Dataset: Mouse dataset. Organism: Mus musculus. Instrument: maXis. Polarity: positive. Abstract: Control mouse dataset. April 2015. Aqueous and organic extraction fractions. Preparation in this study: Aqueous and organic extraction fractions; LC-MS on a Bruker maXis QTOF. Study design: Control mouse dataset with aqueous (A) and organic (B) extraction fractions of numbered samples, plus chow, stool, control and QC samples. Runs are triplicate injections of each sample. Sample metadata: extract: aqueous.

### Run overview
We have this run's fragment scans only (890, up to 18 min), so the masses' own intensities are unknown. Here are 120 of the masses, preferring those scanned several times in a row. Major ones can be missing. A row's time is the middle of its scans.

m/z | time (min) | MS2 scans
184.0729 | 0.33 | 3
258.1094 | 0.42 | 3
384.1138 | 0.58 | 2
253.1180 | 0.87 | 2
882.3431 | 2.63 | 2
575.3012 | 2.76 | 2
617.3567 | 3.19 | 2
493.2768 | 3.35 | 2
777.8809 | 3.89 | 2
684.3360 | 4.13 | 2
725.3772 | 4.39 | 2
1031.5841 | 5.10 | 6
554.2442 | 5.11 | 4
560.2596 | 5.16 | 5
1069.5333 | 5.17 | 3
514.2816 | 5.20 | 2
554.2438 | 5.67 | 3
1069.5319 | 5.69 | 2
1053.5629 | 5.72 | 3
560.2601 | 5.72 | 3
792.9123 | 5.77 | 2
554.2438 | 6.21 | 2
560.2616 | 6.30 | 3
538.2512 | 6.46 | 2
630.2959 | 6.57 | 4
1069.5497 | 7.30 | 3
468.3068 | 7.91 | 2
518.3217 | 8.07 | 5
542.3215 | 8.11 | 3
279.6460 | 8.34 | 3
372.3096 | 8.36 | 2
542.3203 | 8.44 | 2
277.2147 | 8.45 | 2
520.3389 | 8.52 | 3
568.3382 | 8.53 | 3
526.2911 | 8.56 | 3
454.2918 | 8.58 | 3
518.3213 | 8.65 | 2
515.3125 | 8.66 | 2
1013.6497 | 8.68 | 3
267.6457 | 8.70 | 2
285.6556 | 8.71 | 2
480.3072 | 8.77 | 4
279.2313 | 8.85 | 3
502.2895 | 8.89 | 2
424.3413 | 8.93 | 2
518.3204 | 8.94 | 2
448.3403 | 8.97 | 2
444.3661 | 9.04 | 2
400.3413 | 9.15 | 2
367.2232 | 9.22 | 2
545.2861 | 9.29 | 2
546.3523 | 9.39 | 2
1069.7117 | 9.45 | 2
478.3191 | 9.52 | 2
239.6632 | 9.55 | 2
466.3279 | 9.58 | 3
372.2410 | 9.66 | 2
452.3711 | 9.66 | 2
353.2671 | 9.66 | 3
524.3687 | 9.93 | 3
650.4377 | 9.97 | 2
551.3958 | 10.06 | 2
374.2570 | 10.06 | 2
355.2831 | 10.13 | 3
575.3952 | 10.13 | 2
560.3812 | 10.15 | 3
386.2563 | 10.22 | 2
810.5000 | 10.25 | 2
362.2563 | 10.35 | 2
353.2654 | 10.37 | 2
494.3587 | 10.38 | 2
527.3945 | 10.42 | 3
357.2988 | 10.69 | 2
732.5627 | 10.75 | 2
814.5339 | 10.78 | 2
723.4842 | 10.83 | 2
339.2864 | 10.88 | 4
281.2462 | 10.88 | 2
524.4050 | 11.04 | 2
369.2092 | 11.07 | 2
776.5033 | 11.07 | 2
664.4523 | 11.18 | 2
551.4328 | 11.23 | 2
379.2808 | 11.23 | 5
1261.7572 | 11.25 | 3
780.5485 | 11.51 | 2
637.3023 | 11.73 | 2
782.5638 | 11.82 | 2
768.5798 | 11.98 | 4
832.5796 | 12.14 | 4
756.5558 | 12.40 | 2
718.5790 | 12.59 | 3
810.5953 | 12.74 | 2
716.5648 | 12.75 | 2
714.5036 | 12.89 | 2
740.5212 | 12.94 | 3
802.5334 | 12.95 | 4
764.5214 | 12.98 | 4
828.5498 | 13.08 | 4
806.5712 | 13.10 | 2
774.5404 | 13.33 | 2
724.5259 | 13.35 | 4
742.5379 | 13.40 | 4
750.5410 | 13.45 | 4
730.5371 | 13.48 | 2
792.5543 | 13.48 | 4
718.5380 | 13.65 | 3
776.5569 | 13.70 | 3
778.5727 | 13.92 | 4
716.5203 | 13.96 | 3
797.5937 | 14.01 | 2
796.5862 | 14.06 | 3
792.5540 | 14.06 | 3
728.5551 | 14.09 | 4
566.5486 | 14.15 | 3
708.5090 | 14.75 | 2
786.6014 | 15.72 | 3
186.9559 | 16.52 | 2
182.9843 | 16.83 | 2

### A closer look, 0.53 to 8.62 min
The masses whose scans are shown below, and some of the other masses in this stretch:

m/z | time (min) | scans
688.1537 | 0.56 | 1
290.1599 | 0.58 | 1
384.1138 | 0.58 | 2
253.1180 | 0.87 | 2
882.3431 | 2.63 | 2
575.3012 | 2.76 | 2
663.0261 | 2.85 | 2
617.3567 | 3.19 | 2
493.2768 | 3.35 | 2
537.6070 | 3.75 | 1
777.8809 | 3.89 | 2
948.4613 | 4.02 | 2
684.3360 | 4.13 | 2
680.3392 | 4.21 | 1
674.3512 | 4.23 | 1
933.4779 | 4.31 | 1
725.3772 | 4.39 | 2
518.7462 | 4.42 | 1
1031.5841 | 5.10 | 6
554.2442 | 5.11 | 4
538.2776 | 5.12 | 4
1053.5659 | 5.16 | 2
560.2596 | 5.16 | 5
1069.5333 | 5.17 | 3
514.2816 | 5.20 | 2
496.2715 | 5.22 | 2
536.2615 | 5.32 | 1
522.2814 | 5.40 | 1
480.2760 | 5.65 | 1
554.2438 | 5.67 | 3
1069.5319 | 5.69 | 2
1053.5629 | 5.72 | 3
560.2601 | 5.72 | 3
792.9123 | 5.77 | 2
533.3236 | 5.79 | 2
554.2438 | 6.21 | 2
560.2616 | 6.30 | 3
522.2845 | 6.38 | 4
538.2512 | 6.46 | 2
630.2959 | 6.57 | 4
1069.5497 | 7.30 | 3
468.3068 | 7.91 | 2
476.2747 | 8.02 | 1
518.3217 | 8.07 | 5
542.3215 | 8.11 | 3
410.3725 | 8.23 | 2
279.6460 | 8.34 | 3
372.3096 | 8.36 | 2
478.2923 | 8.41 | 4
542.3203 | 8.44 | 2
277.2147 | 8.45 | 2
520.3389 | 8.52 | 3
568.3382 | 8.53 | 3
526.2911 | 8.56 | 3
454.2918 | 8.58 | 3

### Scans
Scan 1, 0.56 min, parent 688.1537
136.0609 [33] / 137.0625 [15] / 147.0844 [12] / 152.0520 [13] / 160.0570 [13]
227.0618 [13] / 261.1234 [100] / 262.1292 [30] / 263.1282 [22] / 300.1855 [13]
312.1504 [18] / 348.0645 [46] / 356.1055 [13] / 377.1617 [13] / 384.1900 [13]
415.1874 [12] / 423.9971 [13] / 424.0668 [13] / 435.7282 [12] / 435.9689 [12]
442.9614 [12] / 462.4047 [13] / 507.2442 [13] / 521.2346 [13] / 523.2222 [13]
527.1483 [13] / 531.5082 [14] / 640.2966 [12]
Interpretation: Tentatively 3'-Dephosphocoenzyme A, CC(C)(COP(=O)(O)OP(=O)(O)OCC1OC(n2cnc3c(N)ncnc32)C(O)C1O)C(O)C(=O)NCCC(=O)NCCS (C21H35N7O13P2S, [M+H]+). Confidence 0.58.
Chance of each structure for C21H35N7O13P2S [M+H]+: 3'-Dephosphocoenzyme A, CC(C)(COP(=O)(O)OP(=O)(O)OCC1OC(n2cnc3c(N)ncnc32)C(O)C1O)C(O)C(=O)NCCC(=O)NCCS (58%); other (42%)
Fragment ions: 147.0844: C7H15OS+; 152.0520: C8H10NS+

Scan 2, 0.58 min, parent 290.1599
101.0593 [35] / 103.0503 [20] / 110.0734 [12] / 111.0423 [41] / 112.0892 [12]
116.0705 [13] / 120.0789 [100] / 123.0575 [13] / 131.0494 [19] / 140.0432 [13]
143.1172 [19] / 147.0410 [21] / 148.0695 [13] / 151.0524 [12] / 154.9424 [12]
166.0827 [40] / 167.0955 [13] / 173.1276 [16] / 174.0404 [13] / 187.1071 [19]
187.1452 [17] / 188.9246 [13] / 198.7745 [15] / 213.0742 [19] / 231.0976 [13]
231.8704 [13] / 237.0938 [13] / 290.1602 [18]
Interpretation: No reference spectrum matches. Ranked ion formulas (unconfirmed): C14H20N5O2+, score 0.09. Small ions: 140.0432 C5H6N3O2+, 116.0705 C5H10NO2+.

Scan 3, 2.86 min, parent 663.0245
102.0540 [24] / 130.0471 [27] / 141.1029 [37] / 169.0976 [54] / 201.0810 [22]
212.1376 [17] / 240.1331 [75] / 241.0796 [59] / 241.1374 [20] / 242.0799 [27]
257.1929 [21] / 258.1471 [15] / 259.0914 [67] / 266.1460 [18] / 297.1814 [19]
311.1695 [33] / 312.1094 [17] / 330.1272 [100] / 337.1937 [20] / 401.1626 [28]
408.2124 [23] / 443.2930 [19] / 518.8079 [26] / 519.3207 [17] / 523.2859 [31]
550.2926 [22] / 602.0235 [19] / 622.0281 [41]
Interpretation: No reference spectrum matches. No formula scored well. Small ions: 141.1029 C7H13N2O+, 102.0540 C4H8NO2+.

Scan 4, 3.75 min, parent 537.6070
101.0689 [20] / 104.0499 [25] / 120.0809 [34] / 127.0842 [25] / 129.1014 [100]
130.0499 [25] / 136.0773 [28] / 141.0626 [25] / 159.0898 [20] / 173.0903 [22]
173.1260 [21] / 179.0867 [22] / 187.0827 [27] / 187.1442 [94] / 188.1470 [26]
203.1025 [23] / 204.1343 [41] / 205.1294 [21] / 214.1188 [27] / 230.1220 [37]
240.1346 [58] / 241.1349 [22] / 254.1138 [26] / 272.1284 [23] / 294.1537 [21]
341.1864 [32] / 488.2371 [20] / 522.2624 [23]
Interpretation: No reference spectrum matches. No formula scored well. Small ions: 120.0809 C8H10N+, 101.0689 C4H9N2O+. Often a marker: 120.0809 (phenylalanine immonium); isomers are possible.

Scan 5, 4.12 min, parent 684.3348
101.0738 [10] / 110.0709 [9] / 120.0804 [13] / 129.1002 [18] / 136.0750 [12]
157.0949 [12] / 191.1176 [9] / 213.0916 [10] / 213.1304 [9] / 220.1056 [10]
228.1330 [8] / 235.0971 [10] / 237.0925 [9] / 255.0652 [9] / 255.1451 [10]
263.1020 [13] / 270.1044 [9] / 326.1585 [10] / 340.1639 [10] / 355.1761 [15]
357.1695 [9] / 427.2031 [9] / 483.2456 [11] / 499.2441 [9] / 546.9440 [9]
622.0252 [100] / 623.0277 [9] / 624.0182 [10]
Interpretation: Tentative composition C33H46N7O9+. This ion alone may not settle the call. Confidence 0.59.
Fragment ions: 110.0709: C5H8N3+; 120.0804: C8H10N+; 136.0750: C8H10NO+; 191.1176: C11H15N2O+; 228.1330: C10H18N3O3+; 340.1639: C19H22N3O3+

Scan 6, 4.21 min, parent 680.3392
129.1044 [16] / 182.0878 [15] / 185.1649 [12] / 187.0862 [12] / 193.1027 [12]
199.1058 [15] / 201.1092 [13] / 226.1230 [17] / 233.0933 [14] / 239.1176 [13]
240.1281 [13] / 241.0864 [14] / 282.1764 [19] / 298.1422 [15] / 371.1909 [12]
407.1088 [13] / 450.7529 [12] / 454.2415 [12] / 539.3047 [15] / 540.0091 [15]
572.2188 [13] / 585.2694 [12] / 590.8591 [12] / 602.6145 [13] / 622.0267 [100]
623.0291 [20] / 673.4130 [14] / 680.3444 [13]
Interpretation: Tentative composition C31H50N7O8S+. This ion alone may not settle the call.

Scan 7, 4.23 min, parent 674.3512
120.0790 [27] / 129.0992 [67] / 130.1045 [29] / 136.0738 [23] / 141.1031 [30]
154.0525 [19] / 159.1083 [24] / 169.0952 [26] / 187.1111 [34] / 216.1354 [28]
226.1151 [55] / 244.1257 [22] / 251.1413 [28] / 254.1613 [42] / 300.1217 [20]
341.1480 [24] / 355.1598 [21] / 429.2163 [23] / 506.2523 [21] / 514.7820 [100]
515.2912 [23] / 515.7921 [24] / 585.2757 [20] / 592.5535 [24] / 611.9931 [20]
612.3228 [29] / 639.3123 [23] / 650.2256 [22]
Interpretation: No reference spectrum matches. No formula scored well. Mass differences fit H2O + NH3 to 639.3123. Small ions: 141.1031 C7H13N2O+.

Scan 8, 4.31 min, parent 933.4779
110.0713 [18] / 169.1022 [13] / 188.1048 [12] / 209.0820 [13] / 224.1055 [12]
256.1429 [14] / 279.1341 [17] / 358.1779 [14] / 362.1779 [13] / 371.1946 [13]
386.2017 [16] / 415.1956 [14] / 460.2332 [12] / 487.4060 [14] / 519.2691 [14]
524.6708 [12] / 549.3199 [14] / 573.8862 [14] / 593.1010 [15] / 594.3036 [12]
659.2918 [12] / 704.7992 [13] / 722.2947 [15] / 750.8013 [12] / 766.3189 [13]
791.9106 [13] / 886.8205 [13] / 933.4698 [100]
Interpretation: Tentative composition C46H65N10O11+. This ion alone may not settle the call. Confidence 0.74.
Fragment ions: 110.0713: C5H8N3+; 224.1055: C15H14NO+; 256.1429: C15H18N3O+; 593.1010: C24H17N8O11+; 722.2947: C36H44N5O11+; 766.3189: C35H44N9O11+ loss of C11H21N; 933.4698: precursor

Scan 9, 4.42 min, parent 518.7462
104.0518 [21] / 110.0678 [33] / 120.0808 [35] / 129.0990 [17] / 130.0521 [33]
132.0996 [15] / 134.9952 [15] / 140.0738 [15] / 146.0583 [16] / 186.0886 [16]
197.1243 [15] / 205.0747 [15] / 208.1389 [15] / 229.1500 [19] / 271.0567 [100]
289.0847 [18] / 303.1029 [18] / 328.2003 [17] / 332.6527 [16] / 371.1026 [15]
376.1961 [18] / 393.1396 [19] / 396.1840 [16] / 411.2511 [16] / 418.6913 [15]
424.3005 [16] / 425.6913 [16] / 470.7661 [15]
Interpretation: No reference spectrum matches. No formula scored well. Small ions: 120.0808 C8H10N+. Often a marker: 120.0808 (phenylalanine immonium); isomers are possible.

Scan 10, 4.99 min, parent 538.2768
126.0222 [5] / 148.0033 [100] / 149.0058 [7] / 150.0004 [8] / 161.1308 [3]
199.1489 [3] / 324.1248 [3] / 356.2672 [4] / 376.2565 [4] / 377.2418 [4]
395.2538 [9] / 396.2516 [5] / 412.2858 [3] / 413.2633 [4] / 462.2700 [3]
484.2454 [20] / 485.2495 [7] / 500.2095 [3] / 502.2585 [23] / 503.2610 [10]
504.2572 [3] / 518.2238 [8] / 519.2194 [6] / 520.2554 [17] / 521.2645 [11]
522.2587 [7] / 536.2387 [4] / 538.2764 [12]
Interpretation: Likely formula C26H45NO7S ([M+Na]+, ion C26H45NNaO7S+). This scan alone may not settle the call. Confidence 0.91.
Fragment ions: 126.0222: C2H8NO3S+; 413.2633: C24H38NaO4+ loss of C2H7NO3S; 538.2764: precursor

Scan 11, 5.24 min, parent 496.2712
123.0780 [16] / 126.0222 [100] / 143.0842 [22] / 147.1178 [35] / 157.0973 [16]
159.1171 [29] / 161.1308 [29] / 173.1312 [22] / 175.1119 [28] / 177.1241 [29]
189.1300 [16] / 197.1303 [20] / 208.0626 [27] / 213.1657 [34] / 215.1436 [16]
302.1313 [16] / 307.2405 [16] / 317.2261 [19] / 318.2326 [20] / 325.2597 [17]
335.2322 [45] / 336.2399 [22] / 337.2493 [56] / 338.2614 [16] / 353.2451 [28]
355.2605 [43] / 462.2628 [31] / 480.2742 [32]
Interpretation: Composition C26H42NO6S+; not identified further. Confidence 0.90.
Fragment ions: 126.0222: C2H8NO3S+; 143.0842: C11H11+; 159.1171: C12H15+; 161.1308: C12H17+; 173.1312: C13H17+; 175.1119: C12H15O+; 189.1300: C10H21OS+; 197.1303: C15H17+; 208.0626: C7H14NO4S+; 213.1657: C13H25S+; 307.2405: C23H31+; 335.2322: C24H31O+; 336.2399: C16H34NO6+ loss of C10H8S; 337.2493: C24H33O+; 353.2451: C24H33O2+; 355.2605: C24H35O2+ loss of C2H7NO4S

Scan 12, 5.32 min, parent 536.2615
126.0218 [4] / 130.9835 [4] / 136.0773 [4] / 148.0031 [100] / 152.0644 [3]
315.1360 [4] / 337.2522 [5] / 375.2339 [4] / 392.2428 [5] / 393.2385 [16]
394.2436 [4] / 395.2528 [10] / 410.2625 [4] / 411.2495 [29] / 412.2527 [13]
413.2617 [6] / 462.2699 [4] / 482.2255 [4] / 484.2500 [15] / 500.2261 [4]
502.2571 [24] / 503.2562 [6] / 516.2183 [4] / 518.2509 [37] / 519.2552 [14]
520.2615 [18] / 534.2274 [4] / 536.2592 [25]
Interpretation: Likely formula C26H43NO7S ([M+Na]+, ion C26H43NNaO7S+). Confidence 0.94.
Chance of each structure for C26H43NO7S [M+Na]+: CC(CCC(=O)NCCS(=O)(=O)O)C1CCC2C3C(OO)C=C4CC(O)CCC4(C)C3CCC12C (in silico) (7%); CC(CCC(=O)NCCS(=O)(=O)O)C1C=CC2C3C(O)C(O)C4CC(O)CCC4(C)C3CCC12C (in silico) (4%); CC(CCC(=O)NCCS(=O)(=O)O)C1CCC2C3C(O)C=C4CC(O)CCC4(C)C3CC(O)C12C (in silico) (4%); other (85%)
Fragment ions: 395.2528: C24H36NaO3+ loss of C2H7NO4S; 410.2625: C24H37NNaO3+ loss of C2H6O4S; 413.2617: C24H38NaO4+ loss of C2H5NO3S; 518.2509: C26H41NNaO6S+ loss of H2O; 536.2592: precursor

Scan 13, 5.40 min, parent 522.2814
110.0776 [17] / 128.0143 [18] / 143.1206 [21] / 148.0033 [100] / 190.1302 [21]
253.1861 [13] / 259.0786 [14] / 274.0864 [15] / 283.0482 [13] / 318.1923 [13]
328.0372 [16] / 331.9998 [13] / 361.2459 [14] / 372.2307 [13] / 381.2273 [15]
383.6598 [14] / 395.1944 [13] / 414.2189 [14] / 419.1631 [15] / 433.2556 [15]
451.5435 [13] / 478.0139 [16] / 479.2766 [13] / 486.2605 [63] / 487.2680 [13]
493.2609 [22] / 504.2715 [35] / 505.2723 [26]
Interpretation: Composition C26H45NNaO6S+; not identified further. Confidence 0.95. Class: Steroids and steroid derivatives.
Chance of each structure for C26H45NO6S [M+Na]+: Taurodeoxycholic acid, CC(CCC(=O)NCCS(=O)(=O)O)C1CCC2C3CCC4CC(O)CCC4(C)C3CC(O)C12C (11%); Taurochenodeoxycholic acid, CC(CCC(=O)NCCS(=O)(=O)O)C1CCC2C3C(O)CC4CC(O)CCC4(C)C3CCC12C (3%); other (86%)
Fragment ions: 259.0786: C15H15O2S+; 318.1923: C15H28NO6+; 479.2766: C25H44NaO5S+ loss of HNCO; 493.2609: C25H42NaO6S+ loss of CH3N; 504.2715: C26H43NNaO5S+ loss of H2O

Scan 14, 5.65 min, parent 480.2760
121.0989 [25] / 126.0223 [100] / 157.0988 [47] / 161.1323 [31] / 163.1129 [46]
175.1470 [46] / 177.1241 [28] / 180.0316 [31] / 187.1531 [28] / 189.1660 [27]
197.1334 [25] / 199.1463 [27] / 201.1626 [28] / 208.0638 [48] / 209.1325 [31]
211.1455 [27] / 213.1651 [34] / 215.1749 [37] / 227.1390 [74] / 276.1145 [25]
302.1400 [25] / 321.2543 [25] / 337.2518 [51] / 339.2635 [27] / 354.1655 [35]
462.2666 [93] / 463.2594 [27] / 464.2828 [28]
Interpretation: Likely Taurocholic acid, CC(CCC(=O)NCCS(=O)(=O)O)C1CCC2C3C(O)CC4CC(O)CCC4(C)C3CC(O)C12C or a close isomer (C26H45NO7S, [M+H-2H2O]+). Confidence 0.83.
Chance of each structure for C26H45NO7S [M+H-2H2O]+: Taurocholic acid, CC(CCC(=O)NCCS(=O)(=O)O)C1CCC2C3C(O)CC4CC(O)CCC4(C)C3CC(O)C12C (18%); taurohyocholic acid, CC(CCC(=O)NCCS(=O)(=O)O)C1CCC2C3C(O)C(O)C4CC(O)CCC4(C)C3CCC12C (3%); other (79%)
Fragment ions: 126.0223: C2H8NO3S+; 157.0988: C12H13+; 161.1323: C12H17+; 163.1129: C8H19OS+; 175.1470: C13H19+; 180.0316: C5H10NO4S+; 189.1660: C11H25S+; 199.1463: C15H19+; 201.1626: C15H21+; 208.0638: C7H14NO4S+; 209.1325: C16H17+; 211.1455: C16H19+; 213.1651: C13H25S+; 321.2543: C24H33+; 339.2635: C24H35O+ loss of C2H7NO4S; 462.2666: C26H40NO4S+ loss of H2O

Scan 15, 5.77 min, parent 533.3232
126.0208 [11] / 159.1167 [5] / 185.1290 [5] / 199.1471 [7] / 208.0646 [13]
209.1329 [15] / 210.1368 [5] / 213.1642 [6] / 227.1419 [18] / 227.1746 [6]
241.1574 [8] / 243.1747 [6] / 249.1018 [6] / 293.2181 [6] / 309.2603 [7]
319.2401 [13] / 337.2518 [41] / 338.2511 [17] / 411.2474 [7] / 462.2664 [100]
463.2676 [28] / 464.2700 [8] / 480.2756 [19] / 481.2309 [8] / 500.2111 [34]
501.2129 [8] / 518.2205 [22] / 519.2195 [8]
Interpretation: [M+NH4]+ of C26H45NO7S, probably Taurocholic acid, CC(CCC(=O)NCCS(=O)(=O)O)C1CCC2C3C(O)CC4CC(O)CCC4(C)C3CC(O)C12C. Confidence 0.73.
Chance of each structure for C26H45NO7S [M+NH4]+: Taurocholic acid, CC(CCC(=O)NCCS(=O)(=O)O)C1CCC2C3C(O)CC4CC(O)CCC4(C)C3CC(O)C12C (73%); CC(CCC(=O)NCCS(=O)(=O)O)C1CCC2C3(O)CCC4CC(O)CCC4(C)C3CC(O)C12C (8%); CC1CC(O)CC2CC(O)C3C(CC(O)C4(C)C(C(C)CCC(=O)NCCS(=O)(=O)O)CCC34)C12 (3%); other (16%)
Fragment ions: 126.0208: C2H8NO3S+; 159.1167: C12H15+; 185.1290: C9H17N2O2+; 199.1471: C15H19+; 208.0646: C7H14NO4S+ from *C(C)CCC(=O)NCCS(=O)(=O)O; 227.1419: C16H19O+; 227.1746: C12H23N2O2+; 241.1574: C17H21O+; 309.2603: C20H37S+; 462.2664: C26H40NO4S+; 480.2756: C26H42NO5S+ loss of 2 H2O + NH3

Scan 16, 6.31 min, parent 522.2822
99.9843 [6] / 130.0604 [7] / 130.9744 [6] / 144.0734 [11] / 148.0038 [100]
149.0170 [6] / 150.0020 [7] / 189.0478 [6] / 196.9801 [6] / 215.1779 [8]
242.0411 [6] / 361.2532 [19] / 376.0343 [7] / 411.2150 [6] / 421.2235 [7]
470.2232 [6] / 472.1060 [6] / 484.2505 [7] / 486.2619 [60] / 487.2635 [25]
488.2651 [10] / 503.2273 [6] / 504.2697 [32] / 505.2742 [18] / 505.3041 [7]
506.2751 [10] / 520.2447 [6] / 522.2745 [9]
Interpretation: Likely formula C26H45NO6S ([M+Na]+, ion C26H45NNaO6S+). Confidence 0.86.
Chance of each structure for C26H45NO6S [M+Na]+: Taurodeoxycholic acid, CC(CCC(=O)NCCS(=O)(=O)O)C1CCC2C3CCC4CC(O)CCC4(C)C3CC(O)C12C (28%); Taurochenodeoxycholic acid, CC(CCC(=O)NCCS(=O)(=O)O)C1CCC2C3C(O)CC4CC(O)CCC4(C)C3CCC12C (4%); other (68%)
Fragment ions: 99.9843: C3H2NOS+; 150.0020: C3H4NO6+; 504.2697: C26H43NNaO5S+ loss of H2O

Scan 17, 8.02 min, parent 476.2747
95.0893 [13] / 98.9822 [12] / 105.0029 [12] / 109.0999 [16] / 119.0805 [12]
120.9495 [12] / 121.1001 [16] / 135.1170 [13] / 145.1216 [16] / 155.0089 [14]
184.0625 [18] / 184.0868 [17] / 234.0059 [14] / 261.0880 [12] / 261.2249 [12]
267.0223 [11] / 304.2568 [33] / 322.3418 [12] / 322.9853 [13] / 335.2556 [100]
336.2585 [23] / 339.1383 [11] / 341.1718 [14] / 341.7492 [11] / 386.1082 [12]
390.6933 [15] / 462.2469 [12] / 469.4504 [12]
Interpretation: Fragments are those of a lysophosphatidylethanolamine. Mass fits LPE 18:3, C23H42NO7P, as [M+H]+.
Fragment ions: 98.9822: H4O4P+; 109.0999: C8H13+; 121.1001: C9H13+; 135.1170: C10H15+; 145.1216: C8H17O2+; 155.0089: C3H8O5P+; 335.2556: C21H35O3+ loss of C2H8NO4P; 341.1718: C14H30O7P+ loss of C9H13N

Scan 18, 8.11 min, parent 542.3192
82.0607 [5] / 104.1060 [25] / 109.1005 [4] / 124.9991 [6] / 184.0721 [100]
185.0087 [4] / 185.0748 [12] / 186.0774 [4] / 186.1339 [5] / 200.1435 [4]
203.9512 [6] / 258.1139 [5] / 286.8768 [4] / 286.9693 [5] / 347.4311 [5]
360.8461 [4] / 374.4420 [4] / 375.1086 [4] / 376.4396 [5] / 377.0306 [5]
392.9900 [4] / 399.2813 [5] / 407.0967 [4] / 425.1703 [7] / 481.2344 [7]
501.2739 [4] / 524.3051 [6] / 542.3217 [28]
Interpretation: Fragments are those of a lysophosphatidylcholine. Mass fits LPC 20:5, C28H48NO7P, as [M+H]+. Double-bond position and branching are not determined.
Fragment ions: 104.1060: C5H14NO+; 109.1005: C8H13+; 124.9991: C2H6O4P+; 542.3217: precursor

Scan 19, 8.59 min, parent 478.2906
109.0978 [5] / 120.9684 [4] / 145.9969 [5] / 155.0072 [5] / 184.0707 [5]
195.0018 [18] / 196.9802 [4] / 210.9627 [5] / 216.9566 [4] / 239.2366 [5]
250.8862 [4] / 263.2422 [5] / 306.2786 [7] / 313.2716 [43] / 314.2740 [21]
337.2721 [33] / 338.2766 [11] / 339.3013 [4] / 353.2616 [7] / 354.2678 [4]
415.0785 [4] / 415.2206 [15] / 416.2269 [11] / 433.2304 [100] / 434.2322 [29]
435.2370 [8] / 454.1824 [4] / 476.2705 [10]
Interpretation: [M+H]+ of LPE 18:2, C23H44NO7P (rule-based lipid annotation). Double-bond position and branching are not determined.
Fragment ions: 120.9684: C2H2O4P+; 239.2366: C16H31O+; 306.2786: C20H36NO+ loss of C3H9O6P; 313.2716: C19H37O3+ loss of C4H8NO4P; 337.2721: C21H37O3+ loss of C2H8NO4P; 415.2206: C21H36O6P+; 433.2304: C21H38O7P+ loss of C2H7N

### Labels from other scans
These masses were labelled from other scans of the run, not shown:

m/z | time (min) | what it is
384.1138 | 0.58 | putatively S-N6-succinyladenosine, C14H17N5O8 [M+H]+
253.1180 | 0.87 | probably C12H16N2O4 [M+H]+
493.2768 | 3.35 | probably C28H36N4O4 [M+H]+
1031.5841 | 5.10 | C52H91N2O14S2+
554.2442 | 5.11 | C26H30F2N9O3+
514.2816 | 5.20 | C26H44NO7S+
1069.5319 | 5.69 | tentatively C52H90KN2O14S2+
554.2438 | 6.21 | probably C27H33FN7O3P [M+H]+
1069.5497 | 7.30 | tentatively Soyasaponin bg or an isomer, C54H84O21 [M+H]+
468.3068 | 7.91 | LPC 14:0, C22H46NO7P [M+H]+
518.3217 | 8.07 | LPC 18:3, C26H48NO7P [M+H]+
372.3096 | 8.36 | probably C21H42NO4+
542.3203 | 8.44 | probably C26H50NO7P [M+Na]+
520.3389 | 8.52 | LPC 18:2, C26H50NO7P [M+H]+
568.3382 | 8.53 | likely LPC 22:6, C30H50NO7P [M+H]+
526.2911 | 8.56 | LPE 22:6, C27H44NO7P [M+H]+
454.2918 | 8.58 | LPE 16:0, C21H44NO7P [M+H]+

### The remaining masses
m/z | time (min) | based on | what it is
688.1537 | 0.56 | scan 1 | tentatively 3'-Dephosphocoenzyme A, C21H35N7O13P2S [M+H]+
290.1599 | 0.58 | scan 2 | unlabelled
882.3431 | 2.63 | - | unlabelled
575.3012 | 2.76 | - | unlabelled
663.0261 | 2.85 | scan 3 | unlabelled
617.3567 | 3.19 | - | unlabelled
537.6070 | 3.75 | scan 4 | unlabelled
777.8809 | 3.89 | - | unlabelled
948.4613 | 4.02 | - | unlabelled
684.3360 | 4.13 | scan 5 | tentatively C33H46N7O9+
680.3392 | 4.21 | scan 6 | tentatively C31H50N7O8S+
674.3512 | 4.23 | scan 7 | unlabelled
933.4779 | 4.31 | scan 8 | tentatively C46H65N10O11+
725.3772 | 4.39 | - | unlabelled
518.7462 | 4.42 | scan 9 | unlabelled
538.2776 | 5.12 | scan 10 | probably C26H45NO7S [M+Na]+
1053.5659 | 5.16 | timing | probably [2M+Na]+ of the molecule that gives 538.2776 (C26H45NO7S)
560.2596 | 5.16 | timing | probably [M+2Na-H]+ of the molecule that gives 538.2776 (C26H45NO7S)
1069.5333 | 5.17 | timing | probably [2M+K]+ of the molecule that gives 538.2776 (C26H45NO7S)
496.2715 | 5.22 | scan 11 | C26H42NO6S+
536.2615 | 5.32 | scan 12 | probably C26H43NO7S [M+Na]+
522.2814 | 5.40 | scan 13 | C26H45NNaO6S+
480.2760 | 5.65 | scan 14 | likely Taurocholic acid or an isomer, C26H45NO7S [M+H-2H2O]+
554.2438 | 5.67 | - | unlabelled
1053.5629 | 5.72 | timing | probably [2M+Na]+ of the molecule that gives 533.3236 (likely Taurocholic acid)
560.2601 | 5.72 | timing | probably [M+2Na-H]+ of the molecule that gives 533.3236 (likely Taurocholic acid)
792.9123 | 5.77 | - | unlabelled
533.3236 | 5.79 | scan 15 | likely Taurocholic acid, C26H45NO7S [M+NH4]+
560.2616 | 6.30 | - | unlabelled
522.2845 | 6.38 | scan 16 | probably C26H45NO6S [M+Na]+
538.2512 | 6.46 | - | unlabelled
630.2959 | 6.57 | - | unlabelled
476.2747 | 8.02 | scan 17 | LPE 18:3, C23H42NO7P [M+H]+
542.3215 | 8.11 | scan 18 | LPC 20:5, C28H48NO7P [M+H]+
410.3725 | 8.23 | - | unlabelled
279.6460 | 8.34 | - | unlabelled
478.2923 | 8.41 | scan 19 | LPE 18:2, C23H44NO7P [M+H]+
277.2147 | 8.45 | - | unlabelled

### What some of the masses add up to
- At 5.12 min, 4 masses probably come from one molecule, C26H45NO7S: 538.2776 [M+Na]+, 560.2596 [M+2Na-H]+, 1053.5659 [2M+Na]+ and 1069.5333 [2M+K]+.
- At 5.79 min, 3 masses probably come from one molecule, likely Taurocholic acid (C26H45NO7S): 533.3236 [M+NH4]+, 560.2601 [M+2Na-H]+ and 1053.5629 [2M+Na]+.